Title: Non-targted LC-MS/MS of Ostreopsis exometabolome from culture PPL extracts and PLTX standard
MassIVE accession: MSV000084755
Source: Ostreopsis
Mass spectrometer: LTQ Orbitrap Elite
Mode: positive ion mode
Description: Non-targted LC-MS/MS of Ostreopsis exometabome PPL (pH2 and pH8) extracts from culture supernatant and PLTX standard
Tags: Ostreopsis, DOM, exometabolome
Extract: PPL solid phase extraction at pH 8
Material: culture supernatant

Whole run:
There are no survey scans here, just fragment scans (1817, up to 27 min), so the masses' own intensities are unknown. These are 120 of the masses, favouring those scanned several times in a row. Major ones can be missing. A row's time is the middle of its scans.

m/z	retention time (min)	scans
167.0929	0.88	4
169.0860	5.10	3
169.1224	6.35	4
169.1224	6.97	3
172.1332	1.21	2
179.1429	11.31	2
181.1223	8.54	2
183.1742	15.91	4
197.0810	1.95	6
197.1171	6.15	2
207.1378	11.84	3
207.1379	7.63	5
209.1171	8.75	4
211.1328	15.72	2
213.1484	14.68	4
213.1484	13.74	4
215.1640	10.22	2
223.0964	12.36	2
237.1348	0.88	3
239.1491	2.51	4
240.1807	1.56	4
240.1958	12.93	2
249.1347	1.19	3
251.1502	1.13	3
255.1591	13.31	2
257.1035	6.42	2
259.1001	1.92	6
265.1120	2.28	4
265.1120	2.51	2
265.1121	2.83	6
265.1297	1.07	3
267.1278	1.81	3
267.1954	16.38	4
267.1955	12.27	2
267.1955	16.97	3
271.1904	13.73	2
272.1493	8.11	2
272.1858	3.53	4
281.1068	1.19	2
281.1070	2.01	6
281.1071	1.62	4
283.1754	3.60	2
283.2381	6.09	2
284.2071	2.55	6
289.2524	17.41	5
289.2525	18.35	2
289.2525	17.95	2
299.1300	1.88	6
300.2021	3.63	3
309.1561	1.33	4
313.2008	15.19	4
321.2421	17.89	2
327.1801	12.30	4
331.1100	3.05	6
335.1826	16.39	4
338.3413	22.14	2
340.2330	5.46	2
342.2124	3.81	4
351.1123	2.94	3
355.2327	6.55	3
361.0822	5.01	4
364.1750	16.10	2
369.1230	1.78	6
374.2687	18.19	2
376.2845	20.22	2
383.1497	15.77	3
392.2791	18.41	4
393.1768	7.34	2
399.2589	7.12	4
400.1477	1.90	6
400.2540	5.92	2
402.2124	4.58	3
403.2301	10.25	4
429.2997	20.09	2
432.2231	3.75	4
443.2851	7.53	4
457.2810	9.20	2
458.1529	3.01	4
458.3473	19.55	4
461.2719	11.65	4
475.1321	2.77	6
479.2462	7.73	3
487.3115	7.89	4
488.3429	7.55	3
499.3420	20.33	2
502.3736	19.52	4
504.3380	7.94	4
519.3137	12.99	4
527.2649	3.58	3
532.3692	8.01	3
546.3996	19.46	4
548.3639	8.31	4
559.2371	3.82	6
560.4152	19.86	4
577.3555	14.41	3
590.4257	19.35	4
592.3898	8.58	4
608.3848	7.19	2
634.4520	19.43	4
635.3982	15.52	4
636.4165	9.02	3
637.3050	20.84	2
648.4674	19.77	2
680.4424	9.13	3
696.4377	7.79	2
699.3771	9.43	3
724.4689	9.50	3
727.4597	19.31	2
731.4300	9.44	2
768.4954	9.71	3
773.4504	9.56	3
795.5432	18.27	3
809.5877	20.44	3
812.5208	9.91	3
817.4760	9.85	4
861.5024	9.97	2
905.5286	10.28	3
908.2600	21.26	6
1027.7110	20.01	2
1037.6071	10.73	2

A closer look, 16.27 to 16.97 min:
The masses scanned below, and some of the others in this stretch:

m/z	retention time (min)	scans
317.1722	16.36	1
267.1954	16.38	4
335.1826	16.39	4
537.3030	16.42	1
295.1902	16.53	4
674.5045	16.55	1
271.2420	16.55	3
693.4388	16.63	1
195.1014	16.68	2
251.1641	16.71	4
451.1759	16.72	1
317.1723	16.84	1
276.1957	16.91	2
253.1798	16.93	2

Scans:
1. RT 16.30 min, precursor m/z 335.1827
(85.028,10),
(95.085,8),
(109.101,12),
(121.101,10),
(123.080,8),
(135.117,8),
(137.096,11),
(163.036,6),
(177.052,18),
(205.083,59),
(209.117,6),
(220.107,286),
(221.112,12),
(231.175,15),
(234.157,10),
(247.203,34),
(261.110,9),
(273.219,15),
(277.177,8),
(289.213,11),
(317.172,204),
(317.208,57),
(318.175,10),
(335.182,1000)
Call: Ion C17H28NaO5+, likely [M+Na]+ of C17H28O5; structure open. Confidence 0.75.
Assigned peaks: 335.182 C17H28NaO5+ precursor | 317.172 C17H26NaO4+ | 247.203 C15H28NaO+ | 231.175 C16H23O+ | 205.083 C10H14NaO3+ | 177.052 C8H10NaO3+ | 109.101 C8H13+

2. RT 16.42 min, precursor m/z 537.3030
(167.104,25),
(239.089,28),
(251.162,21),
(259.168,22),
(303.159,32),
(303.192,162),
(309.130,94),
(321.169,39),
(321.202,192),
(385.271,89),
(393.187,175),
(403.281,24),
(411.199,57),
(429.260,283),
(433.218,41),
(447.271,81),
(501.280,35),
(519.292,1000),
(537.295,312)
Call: Ion C27H46NaO9+, likely [M+Na]+ of C27H46O9; structure open. Confidence 0.99.
Assigned peaks: 519.292 C27H44NaO8+ | 447.271 C24H40NaO6+ | 433.218 C22H34NaO7+ | 429.260 C24H38NaO5+ | 411.199 C19H32NaO8+ | 393.187 C19H30NaO7+ | 385.271 C23H38NaO3+ | 321.202 C17H30NaO4+ | 309.130 C14H22NaO6+ | 303.192 C17H28NaO3+

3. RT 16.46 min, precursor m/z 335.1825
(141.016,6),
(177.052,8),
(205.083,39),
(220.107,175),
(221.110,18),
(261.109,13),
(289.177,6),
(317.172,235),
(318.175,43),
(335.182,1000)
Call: Ion C17H28NaO5+, likely [M+Na]+ of C17H28O5; structure open. Confidence 0.78.
Assigned peaks: 335.182 C17H28NaO5+ precursor | 317.172 C17H26NaO4+ | 261.109 C13H18NaO4+ | 205.083 C10H14NaO3+

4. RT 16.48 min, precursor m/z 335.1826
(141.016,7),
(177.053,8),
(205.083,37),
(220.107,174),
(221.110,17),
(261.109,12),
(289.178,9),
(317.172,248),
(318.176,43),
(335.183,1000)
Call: Ion C17H28NaO5+, likely [M+Na]+ of C17H28O5; structure open. Confidence 0.78.
Assigned peaks: 335.183 C17H28NaO5+ precursor | 317.172 C17H26NaO4+ | 261.109 C13H18NaO4+ | 205.083 C10H14NaO3+

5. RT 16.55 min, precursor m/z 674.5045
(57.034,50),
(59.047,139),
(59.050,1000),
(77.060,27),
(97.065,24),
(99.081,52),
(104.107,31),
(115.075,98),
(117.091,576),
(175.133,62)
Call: [M+NH4]+ of C33H68O12, probably PPG (11), CC(O)COC(C)COC(C)COC(C)COC(C)COC(C)COC(C)COC(C)COC(C)COC(C)COC(C)CO. Confidence 0.86. Class: Organooxygen compounds.
Assigned peaks: 175.133 C9H19O3+ | 117.091 C6H13O2+ | 115.075 C6H11O2+ | 99.081 C6H11O+ | 59.050 C3H7O+ | 57.034 C3H5O+
Candidates for C33H68O12 [M+NH4]+, with the chance of each: PPG (11), CC(O)COC(C)COC(C)COC(C)COC(C)COC(C)COC(C)COC(C)COC(C)COC(C)COC(C)CO, p=86% | none of these, p=14%

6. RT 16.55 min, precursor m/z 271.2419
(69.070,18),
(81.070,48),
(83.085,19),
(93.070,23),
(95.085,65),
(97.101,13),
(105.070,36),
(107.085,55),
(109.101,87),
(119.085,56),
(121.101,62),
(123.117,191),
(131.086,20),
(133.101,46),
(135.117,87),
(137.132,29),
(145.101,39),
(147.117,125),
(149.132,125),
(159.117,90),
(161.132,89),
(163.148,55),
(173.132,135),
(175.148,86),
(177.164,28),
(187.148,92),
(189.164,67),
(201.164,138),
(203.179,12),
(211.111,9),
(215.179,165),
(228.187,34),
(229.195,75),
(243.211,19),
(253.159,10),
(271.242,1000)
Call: The ion is C20H31+. Confidence 1.00.
Assigned peaks: 271.242 C20H31+ precursor | 243.211 C18H27+ | 229.195 C17H25+ | 228.187 C17H24+• | 215.179 C16H23+ | 203.179 C15H23+ | 201.164 C15H21+ | 189.164 C14H21+ | 187.148 C14H19+ | 177.164 C13H21+ | 175.148 C13H19+ | 173.132 C13H17+ | 163.148 C12H19+ | 161.132 C12H17+ | 159.117 C12H15+ | 149.132 C11H17+ | 147.117 C11H15+ | 145.101 C11H13+ | 137.132 C10H17+ | 135.117 C10H15+ | 133.101 C10H13+ | 131.086 C10H11+ | 123.117 C9H15+ | 121.101 C9H13+ | 119.085 C9H11+ | 109.101 C8H13+ | 107.085 C8H11+ | 105.070 C8H9+ | 97.101 C7H13+ | 95.085 C7H11+ | 93.070 C7H9+ | 83.085 C6H11+ | 81.070 C6H9+ | 69.070 C5H9+

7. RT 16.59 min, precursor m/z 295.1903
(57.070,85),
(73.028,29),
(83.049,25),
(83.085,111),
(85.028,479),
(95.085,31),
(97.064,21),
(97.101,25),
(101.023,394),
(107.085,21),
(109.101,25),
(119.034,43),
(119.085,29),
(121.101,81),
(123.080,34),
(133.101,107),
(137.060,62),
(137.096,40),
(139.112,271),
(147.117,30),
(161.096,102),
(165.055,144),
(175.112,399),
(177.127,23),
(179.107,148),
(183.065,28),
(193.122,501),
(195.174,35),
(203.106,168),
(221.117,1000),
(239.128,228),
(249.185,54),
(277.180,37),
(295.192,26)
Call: Ion C17H27O4+, likely [M+H]+ of C17H26O4; structure open. Confidence 0.87.
Assigned peaks: 295.192 C17H27O4+ precursor | 249.185 C16H25O2+ | 239.128 C13H19O4+ | 221.117 C13H17O3+ | 193.122 C12H17O2+ | 179.107 C11H15O2+ | 175.112 C12H15O+ | 165.055 C9H9O3+ | 161.096 C11H13O+ | 139.112 C9H15O+ | 137.060 C8H9O2+ | 133.101 C10H13+ | 121.101 C9H13+ | 119.034 C4H7O4+ | 101.023 C4H5O3+ | 85.028 C4H5O2+ | 83.085 C6H11+ | 57.070 C4H9+

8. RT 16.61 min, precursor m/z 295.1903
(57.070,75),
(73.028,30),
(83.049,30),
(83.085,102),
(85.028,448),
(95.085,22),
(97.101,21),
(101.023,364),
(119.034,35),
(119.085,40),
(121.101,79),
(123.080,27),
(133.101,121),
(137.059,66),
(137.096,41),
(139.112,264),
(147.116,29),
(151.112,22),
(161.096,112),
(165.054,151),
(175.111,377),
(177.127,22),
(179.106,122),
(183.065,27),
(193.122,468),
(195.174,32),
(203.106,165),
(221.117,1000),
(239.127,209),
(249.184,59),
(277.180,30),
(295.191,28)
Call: Ion C17H27O4+, likely [M+H]+ of C17H26O4; structure open. Confidence 0.88.
Assigned peaks: 295.191 C17H27O4+ precursor | 249.184 C16H25O2+ | 239.127 C13H19O4+ | 221.117 C13H17O3+ | 193.122 C12H17O2+ | 179.106 C11H15O2+ | 175.111 C12H15O+ | 165.054 C9H9O3+ | 161.096 C11H13O+ | 139.112 C9H15O+ | 137.096 C9H13O+ | 137.059 C8H9O2+ | 133.101 C10H13+ | 121.101 C9H13+ | 119.085 C9H11+ | 101.023 C4H5O3+ | 85.028 C4H5O2+ | 83.085 C6H11+ | 57.070 C4H9+

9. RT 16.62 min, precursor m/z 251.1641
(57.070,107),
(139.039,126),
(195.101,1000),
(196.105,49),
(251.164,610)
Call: Tentatively 3,5-Di-Tert-Butyl-4-Hydroxybenzoic Acid, CC(C)(C)c1cc(C(=O)O)cc(C(C)(C)C)c1O or a related isomer (C15H22O3, [M+H]+). Confidence 0.57. Class: Benzene and substituted derivatives.
Assigned peaks: 251.164 C15H23O3+ precursor | 195.101 C11H15O3+ | 139.039 C7H7O3+ | 57.070 C4H9+
Candidates for C15H22O3 [M+H]+, with the chance of each: 3,5-Di-Tert-Butyl-4-Hydroxybenzoic Acid, CC(C)(C)c1cc(C(=O)O)cc(C(C)(C)C)c1O, p=28% | none of these, p=72%

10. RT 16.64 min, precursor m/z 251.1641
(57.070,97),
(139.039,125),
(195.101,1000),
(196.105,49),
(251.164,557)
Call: Tentatively 3,5-Di-Tert-Butyl-4-Hydroxybenzoic Acid, CC(C)(C)c1cc(C(=O)O)cc(C(C)(C)C)c1O or a related isomer (C15H22O3, [M+H]+). Confidence 0.57. Class: Benzene and substituted derivatives.
Assigned peaks: 251.164 C15H23O3+ precursor | 195.101 C11H15O3+ | 139.039 C7H7O3+ | 57.070 C4H9+
Candidates for C15H22O3 [M+H]+, with the chance of each: 3,5-Di-Tert-Butyl-4-Hydroxybenzoic Acid, CC(C)(C)c1cc(C(=O)O)cc(C(C)(C)C)c1O, p=28% | none of these, p=72%

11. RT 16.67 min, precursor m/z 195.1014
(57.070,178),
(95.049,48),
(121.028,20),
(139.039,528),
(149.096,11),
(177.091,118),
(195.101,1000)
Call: The ion is C11H15O3+. Confidence 1.00. Class: Benzene and substituted derivatives.
Assigned peaks: 195.101 C11H15O3+ precursor | 177.091 C11H13O2+ | 139.039 C7H7O3+ | 95.049 C6H7O+ | 57.070 C4H9+

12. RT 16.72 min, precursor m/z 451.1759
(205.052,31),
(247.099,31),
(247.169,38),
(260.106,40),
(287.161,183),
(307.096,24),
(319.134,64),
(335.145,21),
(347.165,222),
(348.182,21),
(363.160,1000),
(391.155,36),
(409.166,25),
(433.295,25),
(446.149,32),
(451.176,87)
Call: Formula: undetermined. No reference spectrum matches.

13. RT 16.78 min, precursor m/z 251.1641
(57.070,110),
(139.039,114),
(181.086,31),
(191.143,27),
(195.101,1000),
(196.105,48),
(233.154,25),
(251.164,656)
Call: Tentatively 3,5-Di-Tert-Butyl-4-Hydroxybenzoic Acid, CC(C)(C)c1cc(C(=O)O)cc(C(C)(C)C)c1O or a related isomer (C15H22O3, [M+H]+). Confidence 0.56. Class: Benzene and substituted derivatives.
Assigned peaks: 251.164 C15H23O3+ precursor | 195.101 C11H15O3+ | 139.039 C7H7O3+ | 57.070 C4H9+
Candidates for C15H22O3 [M+H]+, with the chance of each: 3,5-Di-Tert-Butyl-4-Hydroxybenzoic Acid, CC(C)(C)c1cc(C(=O)O)cc(C(C)(C)C)c1O, p=28% | none of these, p=72%

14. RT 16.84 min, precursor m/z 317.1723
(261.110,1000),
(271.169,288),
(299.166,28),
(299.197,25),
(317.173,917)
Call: Ion C17H26NaO4+, likely [M+Na]+ of C17H26O4; structure open. This ion alone may not settle the call. Confidence 0.86.
Assigned peaks: 317.173 C17H26NaO4+ precursor | 261.110 C13H18NaO4+

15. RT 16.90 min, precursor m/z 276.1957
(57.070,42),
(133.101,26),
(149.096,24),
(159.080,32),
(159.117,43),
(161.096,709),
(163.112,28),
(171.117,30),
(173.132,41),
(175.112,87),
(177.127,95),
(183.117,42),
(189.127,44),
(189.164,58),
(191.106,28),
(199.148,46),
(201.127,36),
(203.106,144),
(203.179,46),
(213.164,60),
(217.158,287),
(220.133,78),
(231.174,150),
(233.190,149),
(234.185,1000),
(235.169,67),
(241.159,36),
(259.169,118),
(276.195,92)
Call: The ion is C17H26NO2+. Confidence 0.93.
Assigned peaks: 276.195 C17H26NO2+ precursor | 259.169 C17H23O2+ | 235.169 C15H23O2+ | 234.185 C15H24NO+ | 233.190 C16H25O+ | 231.174 C16H23O+ | 220.133 C13H18NO2+ | 217.158 C15H21O+ | 213.164 C16H21+ | 203.179 C15H23+ | 203.106 C13H15O2+ | 199.148 C15H19+ | 189.164 C14H21+ | 189.127 C13H17O+ | 183.117 C14H15+ | 177.127 C12H17O+ | 175.112 C12H15O+ | 173.132 C13H17+ | 161.096 C11H13O+ | 159.117 C12H15+ | 57.070 C4H9+

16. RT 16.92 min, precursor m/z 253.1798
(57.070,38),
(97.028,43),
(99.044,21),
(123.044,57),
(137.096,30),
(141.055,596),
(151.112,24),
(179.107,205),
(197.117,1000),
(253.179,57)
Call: Ion C15H25O3+, likely [M+H]+ of C15H24O3; structure open. Confidence 0.95.
Assigned peaks: 253.179 C15H25O3+ precursor | 197.117 C11H17O3+ | 179.107 C11H15O2+ | 141.055 C7H9O3+ | 123.044 C7H7O2+ | 97.028 C5H5O2+
Candidates for C15H24O3 [M+H]+, with the chance of each: 5,7-ditert-butyl-8-oxabicyclo[3.2.1]octane-3,6-dione, CC(C)(C)C1C(=O)C2(C(C)(C)C)CC(=O)CC1O2, p=9% | CC(C)(C)CC(=O)C=CC=CC(=O)OC(C)(C)C (in silico), p=4% | none of these, p=87%

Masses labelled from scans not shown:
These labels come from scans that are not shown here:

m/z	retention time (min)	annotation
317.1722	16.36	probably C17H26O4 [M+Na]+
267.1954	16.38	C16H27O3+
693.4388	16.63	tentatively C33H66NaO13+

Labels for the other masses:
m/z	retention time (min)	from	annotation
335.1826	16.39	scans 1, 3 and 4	probably C17H28O5 [M+Na]+
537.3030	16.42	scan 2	probably C27H46O9 [M+Na]+
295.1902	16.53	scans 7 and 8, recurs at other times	probably C17H26O4 [M+H]+ (perhaps background, or a peak's tail)
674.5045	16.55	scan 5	likely PPG (11), C33H68O12 [M+NH4]+, usually a lab contaminant
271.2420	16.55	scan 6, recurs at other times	C20H31+ (perhaps background, or a peak's tail)
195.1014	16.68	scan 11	C11H15O3+
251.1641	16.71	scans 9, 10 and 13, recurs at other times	tentatively 3,5-Di-Tert-Butyl-4-Hydroxybenzoic Acid or an isomer, C15H22O3 [M+H]+, usually a lab contaminant (perhaps background, or a peak's tail)
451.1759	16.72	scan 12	no label
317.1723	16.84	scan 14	probably C17H26O4 [M+Na]+
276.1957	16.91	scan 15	C17H26NO2+
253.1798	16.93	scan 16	probably C15H24O3 [M+H]+